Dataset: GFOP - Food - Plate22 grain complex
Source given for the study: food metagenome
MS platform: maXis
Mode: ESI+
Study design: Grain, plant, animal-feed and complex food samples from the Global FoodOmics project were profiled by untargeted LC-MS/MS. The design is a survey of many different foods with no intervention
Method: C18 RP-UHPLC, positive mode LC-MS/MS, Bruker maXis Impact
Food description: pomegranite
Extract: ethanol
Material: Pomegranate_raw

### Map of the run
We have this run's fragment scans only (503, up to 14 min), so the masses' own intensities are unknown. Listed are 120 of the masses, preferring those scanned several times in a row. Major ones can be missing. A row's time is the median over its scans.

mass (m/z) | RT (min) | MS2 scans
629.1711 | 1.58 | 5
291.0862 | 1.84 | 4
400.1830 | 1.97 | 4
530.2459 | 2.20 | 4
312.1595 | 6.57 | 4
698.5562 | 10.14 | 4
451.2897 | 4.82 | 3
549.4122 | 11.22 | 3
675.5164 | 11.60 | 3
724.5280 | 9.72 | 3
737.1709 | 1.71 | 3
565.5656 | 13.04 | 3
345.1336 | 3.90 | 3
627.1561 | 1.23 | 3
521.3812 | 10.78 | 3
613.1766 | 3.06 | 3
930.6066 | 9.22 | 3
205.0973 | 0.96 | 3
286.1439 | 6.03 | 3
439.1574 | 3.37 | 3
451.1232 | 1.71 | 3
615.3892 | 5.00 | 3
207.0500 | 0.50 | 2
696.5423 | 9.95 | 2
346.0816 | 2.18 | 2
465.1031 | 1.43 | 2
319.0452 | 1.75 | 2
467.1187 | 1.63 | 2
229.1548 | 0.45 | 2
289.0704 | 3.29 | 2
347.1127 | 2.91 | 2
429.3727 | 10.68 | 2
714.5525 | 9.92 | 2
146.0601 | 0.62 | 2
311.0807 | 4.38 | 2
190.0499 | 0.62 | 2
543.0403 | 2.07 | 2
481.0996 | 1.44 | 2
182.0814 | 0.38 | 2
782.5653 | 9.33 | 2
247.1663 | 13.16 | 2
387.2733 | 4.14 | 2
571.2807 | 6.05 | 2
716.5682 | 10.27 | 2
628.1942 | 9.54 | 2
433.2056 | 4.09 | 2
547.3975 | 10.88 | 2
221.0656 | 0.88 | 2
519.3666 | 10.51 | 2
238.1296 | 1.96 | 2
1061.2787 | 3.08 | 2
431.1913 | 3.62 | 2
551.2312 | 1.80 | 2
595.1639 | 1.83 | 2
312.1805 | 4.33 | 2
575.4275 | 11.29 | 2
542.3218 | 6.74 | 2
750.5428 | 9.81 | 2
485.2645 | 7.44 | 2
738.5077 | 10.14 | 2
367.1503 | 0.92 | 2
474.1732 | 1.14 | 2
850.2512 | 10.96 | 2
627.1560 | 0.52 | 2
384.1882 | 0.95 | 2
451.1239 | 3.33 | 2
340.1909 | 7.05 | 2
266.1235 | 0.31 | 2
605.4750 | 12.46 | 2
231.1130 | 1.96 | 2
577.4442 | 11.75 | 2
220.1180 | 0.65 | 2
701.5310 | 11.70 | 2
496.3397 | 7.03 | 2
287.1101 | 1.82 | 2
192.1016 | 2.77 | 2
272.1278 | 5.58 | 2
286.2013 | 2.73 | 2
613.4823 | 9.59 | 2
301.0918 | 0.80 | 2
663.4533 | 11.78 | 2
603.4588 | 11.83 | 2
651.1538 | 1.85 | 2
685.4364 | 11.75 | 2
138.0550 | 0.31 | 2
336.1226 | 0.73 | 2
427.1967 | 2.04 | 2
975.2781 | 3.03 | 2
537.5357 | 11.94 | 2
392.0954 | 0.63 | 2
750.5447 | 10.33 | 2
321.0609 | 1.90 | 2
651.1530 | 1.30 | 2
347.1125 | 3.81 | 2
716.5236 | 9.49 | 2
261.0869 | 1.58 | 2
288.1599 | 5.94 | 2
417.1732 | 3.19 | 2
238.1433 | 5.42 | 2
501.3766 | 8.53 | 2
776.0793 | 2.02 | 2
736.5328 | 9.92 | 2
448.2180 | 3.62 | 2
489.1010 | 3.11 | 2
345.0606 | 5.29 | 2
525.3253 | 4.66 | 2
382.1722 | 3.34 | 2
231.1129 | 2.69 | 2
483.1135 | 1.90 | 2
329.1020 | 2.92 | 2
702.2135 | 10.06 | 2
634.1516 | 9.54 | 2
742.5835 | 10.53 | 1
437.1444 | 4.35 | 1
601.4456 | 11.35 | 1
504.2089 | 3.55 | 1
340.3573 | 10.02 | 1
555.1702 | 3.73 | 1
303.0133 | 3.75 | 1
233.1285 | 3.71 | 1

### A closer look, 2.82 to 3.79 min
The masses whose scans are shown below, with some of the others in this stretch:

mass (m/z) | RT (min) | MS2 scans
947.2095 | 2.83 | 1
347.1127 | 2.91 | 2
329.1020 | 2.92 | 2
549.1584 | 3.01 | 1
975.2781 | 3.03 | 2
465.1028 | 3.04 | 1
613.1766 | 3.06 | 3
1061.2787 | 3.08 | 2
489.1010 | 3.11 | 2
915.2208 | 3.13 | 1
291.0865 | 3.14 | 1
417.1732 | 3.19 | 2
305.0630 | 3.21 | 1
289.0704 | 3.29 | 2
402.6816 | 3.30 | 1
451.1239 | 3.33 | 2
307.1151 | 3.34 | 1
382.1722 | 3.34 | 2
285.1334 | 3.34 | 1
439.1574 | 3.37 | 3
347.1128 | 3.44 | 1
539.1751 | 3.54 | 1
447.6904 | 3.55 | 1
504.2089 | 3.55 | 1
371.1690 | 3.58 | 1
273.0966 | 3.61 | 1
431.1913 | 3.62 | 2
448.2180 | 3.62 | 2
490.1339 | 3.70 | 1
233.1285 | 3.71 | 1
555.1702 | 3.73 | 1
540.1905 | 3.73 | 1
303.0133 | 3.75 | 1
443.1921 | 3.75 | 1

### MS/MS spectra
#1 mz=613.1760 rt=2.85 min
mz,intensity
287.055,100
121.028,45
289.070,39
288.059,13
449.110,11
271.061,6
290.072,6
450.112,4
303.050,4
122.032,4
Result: The ion is C27H33O16+. Confidence 0.98. Likely class: Flavonoids.
Peak formulas, by exact mass: 121.028: C7H5O2+ | 271.061: C15H11O5+ | 287.055: C15H11O6+ | 289.070: C15H13O6+ | 449.110: C21H21O11+ (C6H12O5 lost)

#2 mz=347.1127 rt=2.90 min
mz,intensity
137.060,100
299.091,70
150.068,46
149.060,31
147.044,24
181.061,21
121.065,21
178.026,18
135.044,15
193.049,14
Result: The ion is C18H19O7+. Confidence 1.00.
Structure candidates, most likely first: guaiacylglycerol-beta-vanillic acid ether, COc1cc(C(O)C(CO)Oc2ccc(C(=O)O)cc2OC)ccc1O as [M+H-H2O]+ 0.27 | COc1cc(C2Oc3cc(C=O)cc(OC)c3OC2CO)ccc1O as [M+H]+ 0.05 | COc1cc(C2Oc3c(OC)cc(C(=O)O)cc3C2CO)ccc1O as [M+H]+ 0.05 | not listed 0.63
Peak formulas, by exact mass: 121.065: C8H9O+ | 135.044: C8H7O2+ | 137.060: C8H9O2+ | 147.044: C9H7O2+ | 149.060: C9H9O2+ (C9H10O5 lost) | 150.068: C9H10O2+• | 178.026: C9H6O4+• | 193.049: C10H9O4+ (C8H10O3 lost) | 299.091: C17H15O5+ (CH4O2 lost)

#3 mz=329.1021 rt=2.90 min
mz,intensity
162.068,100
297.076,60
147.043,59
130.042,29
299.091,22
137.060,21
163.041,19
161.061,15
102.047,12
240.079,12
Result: The ion is C18H17O6+. Confidence 1.00.
Peak formulas, by exact mass: 102.047: C8H6+• | 130.042: C9H6O+• | 137.060: C8H9O2+ (C10H8O4 lost) | 161.061: C10H9O2+ (C8H8O4 lost) | 162.068: C10H10O2+• | 240.079: C15H12O3+• | 297.076: C17H13O5+ (CH4O lost) | 299.091: C17H15O5+ (CH2O lost)

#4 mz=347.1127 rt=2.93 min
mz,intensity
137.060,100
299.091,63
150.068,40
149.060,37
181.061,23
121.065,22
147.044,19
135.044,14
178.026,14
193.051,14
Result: The ion is C18H19O7+. Confidence 1.00.
Structure candidates, most likely first: guaiacylglycerol-beta-vanillic acid ether, COc1cc(C(O)C(CO)Oc2ccc(C(=O)O)cc2OC)ccc1O as [M+H-H2O]+ 0.27 | COc1cc(C2Oc3cc(C=O)cc(OC)c3OC2CO)ccc1O as [M+H]+ 0.05 | COc1cc(C2Oc3c(OC)cc(C(=O)O)cc3C2CO)ccc1O as [M+H]+ 0.05 | not listed 0.63
Peak formulas, by exact mass: 121.065: C8H9O+ | 135.044: C8H7O2+ | 137.060: C8H9O2+ | 147.044: C9H7O2+ | 149.060: C9H9O2+ (C9H10O5 lost) | 150.068: C9H10O2+• | 178.026: C9H6O4+• | 193.051: C10H9O4+ (C8H10O3 lost) | 299.091: C17H15O5+ (CH4O2 lost)

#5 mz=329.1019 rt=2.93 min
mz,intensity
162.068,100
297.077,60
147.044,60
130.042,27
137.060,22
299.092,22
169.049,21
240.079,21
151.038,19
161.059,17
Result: The ion is C18H17O6+. Confidence 1.00.
Peak formulas, by exact mass: 130.042: C9H6O+• | 137.060: C8H9O2+ (C10H8O4 lost) | 147.044: C9H7O2+ (C9H10O4 lost) | 161.059: C10H9O2+ (C8H8O4 lost) | 162.068: C10H10O2+• | 240.079: C15H12O3+• | 297.077: C17H13O5+ (CH4O lost) | 299.092: C17H15O5+ (CH2O lost)

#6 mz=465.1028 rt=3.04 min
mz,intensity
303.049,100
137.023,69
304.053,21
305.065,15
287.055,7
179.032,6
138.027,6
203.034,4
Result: The ion is C21H21O12+. Confidence 1.00. Likely class: Flavonoids.
Peak formulas, by exact mass: 137.023: C7H5O3+ | 287.055: C15H11O6+ (C6H10O6 lost) | 303.049: C15H11O7+ (C6H10O5 lost) | 305.065: C15H13O7+ (C6H8O5 lost)

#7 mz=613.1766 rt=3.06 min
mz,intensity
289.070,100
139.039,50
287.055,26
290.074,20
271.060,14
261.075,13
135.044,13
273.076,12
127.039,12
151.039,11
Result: Likely formula C27H32O16 ([M+H]+, ion C27H33O16+). Confidence 0.89.
Structure candidates for C27H32O16 [M+H]+, most likely first: OCC1OC(OCC2OC(OC3=C(c4ccc(O)c(O)c4)OC4C=C(O)C=C(O)C4=C3)C(O)C(O)C2O)C(O)C(O)C1O 0.17 | OCC1OC(OC2C(OC3=Cc4c(O)cc(O)cc4OC3c3ccc(O)c(O)c3)OC(CO)C(O)C2O)C(O)C(O)C1O 0.08 | OCC1OC(OC2=Cc3c(cc(O)cc3OC3OC(CO)C(O)C(O)C3O)OC2c2ccc(O)c(O)c2)C(O)C(O)C1O 0.05 | not listed 0.70
Peak formulas, by exact mass: 127.039: C6H7O3+ | 135.044: C8H7O2+ | 139.039: C7H7O3+ | 151.039: C8H7O3+ | 261.075: C14H13O5+ | 271.060: C15H11O5+ | 273.076: C15H13O5+ | 287.055: C15H11O6+ | 289.070: C15H13O6+

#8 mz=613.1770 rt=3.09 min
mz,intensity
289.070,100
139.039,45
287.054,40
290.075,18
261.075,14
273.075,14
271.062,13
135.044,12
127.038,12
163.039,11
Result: The ion is C27H33O16+.

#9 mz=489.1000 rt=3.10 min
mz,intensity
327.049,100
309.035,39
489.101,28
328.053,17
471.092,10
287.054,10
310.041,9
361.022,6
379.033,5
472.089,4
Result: Likely formula C21H22O12 ([M+Na]+, ion C21H22NaO12+). This scan alone may not settle the call. Confidence 0.93.
Peak formulas, by exact mass: 327.049: C15H12NaO7+ (C6H10O5 lost) | 471.092: C21H20NaO11+ (H2O lost) | 489.101: C21H22NaO12+ precursor

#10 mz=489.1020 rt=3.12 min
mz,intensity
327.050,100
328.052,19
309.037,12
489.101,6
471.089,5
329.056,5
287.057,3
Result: Likely formula C21H22O12 ([M+Na]+, ion C21H22NaO12+). Confidence 0.96.
Peak formulas, by exact mass: 309.037: C15H10NaO6+ (C6H12O6 lost) | 327.050: C17H11O7+ | 471.089: C21H20NaO11+ (H2O lost) | 489.101: C21H22NaO12+ precursor

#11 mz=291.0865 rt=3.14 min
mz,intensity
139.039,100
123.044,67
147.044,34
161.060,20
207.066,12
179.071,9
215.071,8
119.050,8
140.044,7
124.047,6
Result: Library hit: epicatechin; C15H14O6; [M+H]+; Oc1cc(O)c2c(c1)OC(c1ccc(O)c(O)c1)C(O)C2. The spectrum does not separate it from 3`,4,4`,5,7-Pentahydroxyflavan (Oc1cc(O)c2c(c1)OC(c1ccc(O)c(O)c1)CC2O). (Flavonoids).
Peak formulas, by exact mass: 119.050: C8H7O+ (C7H8O5 lost) | 123.044: C7H7O2+ (C8H8O4 lost) | 139.039: C7H7O3+ (C8H8O3 lost) | 147.044: C9H7O2+ (C6H8O4 lost) | 161.060: C10H9O2+ (C5H6O4 lost) | 179.071: C10H11O3+ (C5H4O3 lost) | 207.066: C11H11O4+ (C4H4O2 lost)

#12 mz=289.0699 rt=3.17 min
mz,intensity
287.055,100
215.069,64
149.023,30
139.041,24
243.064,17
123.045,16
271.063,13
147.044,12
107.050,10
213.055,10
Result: Likely formula C15H12O6 ([M+H]+, ion C15H13O6+).

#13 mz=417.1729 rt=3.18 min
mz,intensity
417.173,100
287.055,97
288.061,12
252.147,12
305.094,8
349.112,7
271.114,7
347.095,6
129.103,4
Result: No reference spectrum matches. Formula: undetermined.

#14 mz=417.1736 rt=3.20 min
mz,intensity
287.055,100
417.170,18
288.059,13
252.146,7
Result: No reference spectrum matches. Formula: undetermined.

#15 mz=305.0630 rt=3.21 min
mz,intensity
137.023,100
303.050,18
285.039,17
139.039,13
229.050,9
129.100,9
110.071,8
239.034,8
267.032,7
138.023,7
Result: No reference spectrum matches. Formula: undetermined. Small ions: 139.039 C7H7O3+, 110.071 C5H8N3+.

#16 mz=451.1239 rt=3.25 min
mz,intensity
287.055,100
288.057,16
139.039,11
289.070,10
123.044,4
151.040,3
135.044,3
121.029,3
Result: Likely formula C21H22O11 ([M+H]+, ion C21H23O11+). Confidence 0.79. Likely class: Flavonoids.
Structure candidates for C21H22O11 [M+H]+, most likely first: Astilbin, CC1OC(OC2C(=O)c3c(O)cc(O)cc3OC2c2ccc(O)c(O)c2)C(O)C(O)C1O 0.10 | OCC1OC(OC2=Cc3c(O)cc(O)cc3OC2c2ccc(O)c(O)c2)C(O)C(O)C1O 0.04 | not listed 0.86
Peak formulas, by exact mass: 139.039: C7H7O3+ | 287.055: C15H11O6+ (C6H12O5 lost)

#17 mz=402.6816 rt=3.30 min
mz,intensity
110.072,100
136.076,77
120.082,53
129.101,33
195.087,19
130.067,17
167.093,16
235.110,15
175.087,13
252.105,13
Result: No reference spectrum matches. Formula: undetermined. Small ions: 136.076 C8H10NO+, 110.072 C5H8N3+.

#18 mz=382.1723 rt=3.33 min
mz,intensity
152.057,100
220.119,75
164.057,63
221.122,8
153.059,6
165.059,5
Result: Likely formula C16H23N5O6 ([M+H]+, ion C16H24N5O6+). Confidence 0.93.
Peak formulas, by exact mass: 152.057: C5H6N5O+ | 164.057: C6H6N5O+ | 220.119: C10H14N5O+ (C6H10O5 lost)

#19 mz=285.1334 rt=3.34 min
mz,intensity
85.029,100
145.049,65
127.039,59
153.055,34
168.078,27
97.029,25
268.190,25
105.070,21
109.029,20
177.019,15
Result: Tentatively Phenylethyl 2-Glucoside, OCC1OC(OCCc2ccccc2)C(O)C(O)C1O or a related isomer (C14H20O6, [M+H]+). Confidence 0.59.
Structure candidates for C14H20O6 [M+H]+, most likely first: Phenylethyl 2-Glucoside, OCC1OC(OCCc2ccccc2)C(O)C(O)C1O 0.37 | OCC(O)C1OC(OCCc2ccccc2)C(O)C1O 0.05 | not listed 0.58
Peak formulas, by exact mass: 85.029: C4H5O2+ | 97.029: C5H5O2+ (C9H16O4 lost) | 105.070: C8H9+ (C6H12O6 lost) | 109.029: C6H5O2+ (C8H16O4 lost) | 127.039: C6H7O3+ (C8H14O3 lost) | 145.049: C6H9O4+ (C8H12O2 lost) | 153.055: C8H9O3+ (C6H12O3 lost) | 168.078: C9H12O3+•

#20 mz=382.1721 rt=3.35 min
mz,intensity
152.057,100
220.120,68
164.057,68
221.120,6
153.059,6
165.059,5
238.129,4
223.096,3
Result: Likely formula C16H23N5O6 ([M+H]+, ion C16H24N5O6+). Confidence 0.93.
Peak formulas, by exact mass: 152.057: C5H6N5O+ | 164.057: C6H6N5O+ | 220.120: C10H14N5O+ (C6H10O5 lost) | 238.129: C9H20NO6+ (C7H4N4 lost)

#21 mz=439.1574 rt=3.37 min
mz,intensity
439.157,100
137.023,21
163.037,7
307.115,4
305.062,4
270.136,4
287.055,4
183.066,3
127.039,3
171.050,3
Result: Tentative composition C19H28NaO10+. Confidence 0.56.
Peak formulas, by exact mass: 127.039: C6H7O3+ | 137.023: C7H5O3+ | 163.037: C7H8NaO3+ | 171.050: C4H11O7+ | 183.066: C9H11O4+ | 305.062: C13H14NaO7+ (C6H14O3 lost) | 307.115: C14H20NaO6+ (C5H8O4 lost) | 439.157: C19H28NaO10+ precursor

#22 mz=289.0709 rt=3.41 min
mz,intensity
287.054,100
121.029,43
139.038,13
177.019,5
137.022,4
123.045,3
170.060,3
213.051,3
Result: Probably not a sample metabolite as such: calcium adduct ion, CaC9H17N2O6+. Confidence 0.69.

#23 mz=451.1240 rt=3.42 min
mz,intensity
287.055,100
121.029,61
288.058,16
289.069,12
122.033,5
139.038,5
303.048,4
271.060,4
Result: The ion is C21H23O11+. This scan alone may not settle the call. Confidence 0.94.
Peak formulas, by exact mass: 121.029: C7H5O2+ | 287.055: C15H11O6+ (C6H12O5 lost)

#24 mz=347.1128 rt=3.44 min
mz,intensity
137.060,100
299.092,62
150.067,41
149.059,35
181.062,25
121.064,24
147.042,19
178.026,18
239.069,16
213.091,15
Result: The ion is C18H19O7+. Confidence 1.00.
Structure candidates, most likely first: guaiacylglycerol-beta-vanillic acid ether, COc1cc(C(O)C(CO)Oc2ccc(C(=O)O)cc2OC)ccc1O as [M+H-H2O]+ 0.27 | COc1cc(C2Oc3cc(C=O)cc(OC)c3OC2CO)ccc1O as [M+H]+ 0.05 | COc1cc(C2Oc3c(OC)cc(C(=O)O)cc3C2CO)ccc1O as [M+H]+ 0.05 | not listed 0.63
Peak formulas, by exact mass: 121.064: C8H9O+ | 137.060: C8H9O2+ | 149.059: C9H9O2+ (C9H10O5 lost) | 150.067: C9H10O2+• | 178.026: C9H6O4+• | 213.091: C14H13O2+ (C4H6O5 lost) | 299.092: C17H15O5+ (CH4O2 lost)

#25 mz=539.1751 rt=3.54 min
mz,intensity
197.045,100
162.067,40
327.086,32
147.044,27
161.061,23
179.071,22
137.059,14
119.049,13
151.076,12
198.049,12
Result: Tentative composition C25H31O13+. Confidence 0.80.
Peak formulas, by exact mass: 119.049: C8H7O+ | 137.059: C8H9O2+ | 147.044: C9H7O2+ | 151.076: C9H11O2+ | 161.061: C10H9O2+ | 162.067: C10H10O2+• | 179.071: C10H11O3+ | 197.045: C9H9O5+ | 327.086: C18H15O6+

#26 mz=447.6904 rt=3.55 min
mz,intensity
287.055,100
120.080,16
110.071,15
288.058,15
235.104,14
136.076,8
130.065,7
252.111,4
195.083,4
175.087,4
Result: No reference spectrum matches. Formula: undetermined. Small ions: 136.076 C8H10NO+, 130.065 C9H8N+, 110.071 C5H8N3+.

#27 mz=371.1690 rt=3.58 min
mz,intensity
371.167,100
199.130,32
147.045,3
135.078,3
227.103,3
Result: Tentative composition C16H28NaO8+. This scan alone may not settle the call. Confidence 0.52.
Peak formulas, by exact mass: 135.078: C7H12NaO+ | 147.045: C9H7O2+ | 199.130: C9H20NaO3+ (C7H8O5 lost) | 371.167: C16H28NaO8+ precursor

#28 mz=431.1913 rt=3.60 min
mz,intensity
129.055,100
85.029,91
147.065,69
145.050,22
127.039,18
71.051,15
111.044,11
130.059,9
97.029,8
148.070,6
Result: Tentatively 2-Phenylethyl D-rutinoside, CC1OC(OCC2OC(OCCc3ccccc3)C(O)C(O)C2O)C(O)C(O)C1O or a related isomer (C20H30O10, [M+H]+). Confidence 0.70. Likely class: Organooxygen compounds.
Structure candidates for C20H30O10 [M+H]+, most likely first: 2-Phenylethyl D-rutinoside, CC1OC(OCC2OC(OCCc3ccccc3)C(O)C(O)C2O)C(O)C(O)C1O 0.18 | not listed 0.82
Peak formulas, by exact mass: 85.029: C4H5O2+ | 97.029: C5H5O2+ | 111.044: C6H7O2+ | 127.039: C6H7O3+ | 129.055: C6H9O3+ | 145.050: C6H9O4+ | 147.065: C6H11O4+

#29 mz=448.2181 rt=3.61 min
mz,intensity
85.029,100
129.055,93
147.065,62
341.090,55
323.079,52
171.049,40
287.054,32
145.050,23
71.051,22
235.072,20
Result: Comes out with scan 28, and the two masses fit one molecule, C20H30O10, as [M+H]+ there and [M+NH4]+ here. Likely 2-Phenylethyl D-rutinoside, CC1OC(OCC2OC(OCCc3ccccc3)C(O)C(O)C2O)C(O)C(O)C1O or a close isomer (C20H30O10, [M+NH4]+). Confidence 0.75.
Peak formulas, by exact mass: 85.029: C4H5O2+ | 129.055: C6H9O3+ | 145.050: C6H9O4+ | 147.065: C6H11O4+ | 171.049: C4H11O7+

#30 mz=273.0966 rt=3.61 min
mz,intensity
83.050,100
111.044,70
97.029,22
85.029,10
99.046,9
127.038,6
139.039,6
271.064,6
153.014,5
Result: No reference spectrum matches. Formula: undetermined. Mass differences fit C6H10O5 to 111.044. Small ions: 139.039 C7H7O3+, 111.044 C6H7O2+, 97.029 C5H5O2+, 85.029 C4H5O2+.

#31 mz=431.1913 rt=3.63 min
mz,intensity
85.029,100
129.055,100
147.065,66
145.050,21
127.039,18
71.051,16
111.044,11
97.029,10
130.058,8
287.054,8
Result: Comes out with scan 29, and the two masses fit one molecule, C20H30O10, as [M+NH4]+ there and [M+H]+ here. That would make the ion C20H31O10+.
Structure candidates for C20H30O10 [M+H]+, most likely first: CC1OC(OC2C(OCCc3ccccc3)OC(CO)C(O)C2O)C(O)C(O)C1O 0.06 | 2-Phenylethyl D-rutinoside, CC1OC(OCC2OC(OCCc3ccccc3)C(O)C(O)C2O)C(O)C(O)C1O 0.04 | not listed 0.90
Peak formulas, by exact mass: 85.029: C4H5O2+ | 97.029: C5H5O2+ | 111.044: C6H7O2+ | 127.039: C6H7O3+ | 129.055: C6H9O3+ | 145.050: C6H9O4+ | 147.065: C6H11O4+

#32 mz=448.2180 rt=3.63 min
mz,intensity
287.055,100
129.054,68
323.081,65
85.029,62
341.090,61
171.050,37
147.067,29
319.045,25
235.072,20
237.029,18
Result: Elutes with scan 28, and together they fit one molecule, C20H30O10, as [M+H]+ there and [M+NH4]+ here. That would make the ion C20H34NO10+.

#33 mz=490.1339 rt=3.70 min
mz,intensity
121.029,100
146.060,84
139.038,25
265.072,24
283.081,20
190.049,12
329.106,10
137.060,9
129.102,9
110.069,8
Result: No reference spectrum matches. Formula: undetermined.

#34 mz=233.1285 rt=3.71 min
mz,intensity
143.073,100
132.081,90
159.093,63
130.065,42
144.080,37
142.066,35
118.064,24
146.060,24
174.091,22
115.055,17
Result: Putatively Tryptophan ethyl ester (C13H16N2O2, [M+H]+): CCOC(=O)C(N)Cc1c[nH]c2ccccc12. (Organic acids and derivatives > Carboxylic acids and derivatives).
Peak formulas, by exact mass: 115.055: C9H7+ (C4H10N2O2 lost) | 118.064: C8H8N+ (piece *c1c[nH]c2ccccc12) | 130.065: C9H8N+ indolylmethyl (quinolinium) | 132.081: C9H10N+ (piece *Cc1c[nH]c2ccccc12) | 142.066: C10H8N+ (C3H9NO2 lost) | 143.073: C10H9N+• | 144.080: C10H10N+ (C3H7NO2 lost) | 146.060: C9H8NO+ (C4H9NO lost) | 174.091: C11H12NO+ (C2H5NO lost)

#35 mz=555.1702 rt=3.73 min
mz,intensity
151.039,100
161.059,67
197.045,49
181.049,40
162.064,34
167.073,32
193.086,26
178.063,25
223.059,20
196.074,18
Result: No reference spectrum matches. Formula: undetermined.

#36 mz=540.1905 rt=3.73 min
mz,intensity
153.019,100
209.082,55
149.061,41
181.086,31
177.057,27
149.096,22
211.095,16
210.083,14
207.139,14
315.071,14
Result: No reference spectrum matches. Formula: undetermined. Small ions: 149.096 C10H13O+.

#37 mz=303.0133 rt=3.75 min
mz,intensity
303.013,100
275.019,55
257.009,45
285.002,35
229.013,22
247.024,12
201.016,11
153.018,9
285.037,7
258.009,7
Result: [M+H]+ of C14H6O8, probably Ellagic acid, O=c1oc2c(O)c(O)cc3c(=O)oc4c(O)c(O)cc1c4c23. Confidence 0.80.
Structure candidates for C14H6O8 [M+H]+, most likely first: Ellagic acid, O=c1oc2c(O)c(O)cc3c(=O)oc4c(O)c(O)cc1c4c23 0.80 | not listed 0.20
Peak formulas, by exact mass: 247.024: C12H7O6+ (C2O2 lost) | 275.019: C13H7O7+ (CO lost) | 303.013: C14H7O8+ precursor

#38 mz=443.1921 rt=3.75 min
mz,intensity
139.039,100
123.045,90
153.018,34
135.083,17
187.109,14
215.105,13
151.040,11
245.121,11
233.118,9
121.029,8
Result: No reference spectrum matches. Formula: undetermined. Small ions: 139.039 C7H7O3+, 123.045 C7H7O2+.

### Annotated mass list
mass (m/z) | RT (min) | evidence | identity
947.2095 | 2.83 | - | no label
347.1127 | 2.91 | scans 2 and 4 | C18H19O7+
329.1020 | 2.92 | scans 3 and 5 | C18H17O6+
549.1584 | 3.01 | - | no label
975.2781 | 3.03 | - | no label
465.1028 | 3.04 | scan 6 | C21H21O12+
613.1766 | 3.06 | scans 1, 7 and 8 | probably C27H32O16 [M+H]+
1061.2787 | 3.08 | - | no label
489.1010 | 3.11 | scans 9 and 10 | probably C21H22O12 [M+Na]+
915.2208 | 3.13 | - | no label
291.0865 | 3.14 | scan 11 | putatively epicatechin or an isomer, C15H14O6 [M+H]+
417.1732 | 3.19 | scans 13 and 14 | no label
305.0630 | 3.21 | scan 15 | no label
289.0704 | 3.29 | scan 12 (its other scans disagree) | probably C15H12O6 [M+H]+
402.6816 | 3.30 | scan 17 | no label
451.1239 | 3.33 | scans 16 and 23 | probably C21H22O11 [M+H]+
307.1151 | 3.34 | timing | probably [M+Na]+ of the molecule that gives 285.1334 (tentatively Phenylethyl 2-Glucoside or an isomer)
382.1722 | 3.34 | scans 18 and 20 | probably C16H23N5O6 [M+H]+
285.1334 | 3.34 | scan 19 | tentatively Phenylethyl 2-Glucoside or an isomer, C14H20O6 [M+H]+
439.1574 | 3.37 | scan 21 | tentatively C19H28NaO10+
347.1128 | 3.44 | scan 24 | C18H19O7+
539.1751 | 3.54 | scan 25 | tentatively C25H31O13+
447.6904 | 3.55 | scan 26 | no label
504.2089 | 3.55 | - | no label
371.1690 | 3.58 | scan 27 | tentatively C16H28NaO8+
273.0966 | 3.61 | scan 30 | no label
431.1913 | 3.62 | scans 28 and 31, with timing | probably [M+H]+ of the molecule that gives 448.2180 (likely 2-Phenylethyl D-rutinoside or an isomer)
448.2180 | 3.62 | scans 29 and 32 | likely 2-Phenylethyl D-rutinoside or an isomer, C20H30O10 [M+NH4]+
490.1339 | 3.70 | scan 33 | no label
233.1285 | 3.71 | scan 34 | putatively Tryptophan ethyl ester, C13H16N2O2 [M+H]+
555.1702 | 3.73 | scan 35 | no label
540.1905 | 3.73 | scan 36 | no label
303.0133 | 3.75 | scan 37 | likely Ellagic acid, C14H6O8 [M+H]+
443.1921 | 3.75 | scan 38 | no label

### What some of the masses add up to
- At 3.34 min, 2 masses probably come from one molecule, tentatively Phenylethyl 2-Glucoside or an isomer (C14H20O6): 285.1334 [M+H]+ and 307.1151 [M+Na]+.
- At 3.62 min, 2 masses probably come from one molecule, likely 2-Phenylethyl D-rutinoside or an isomer (C20H30O10): 448.2180 [M+NH4]+ and 431.1913 [M+H]+.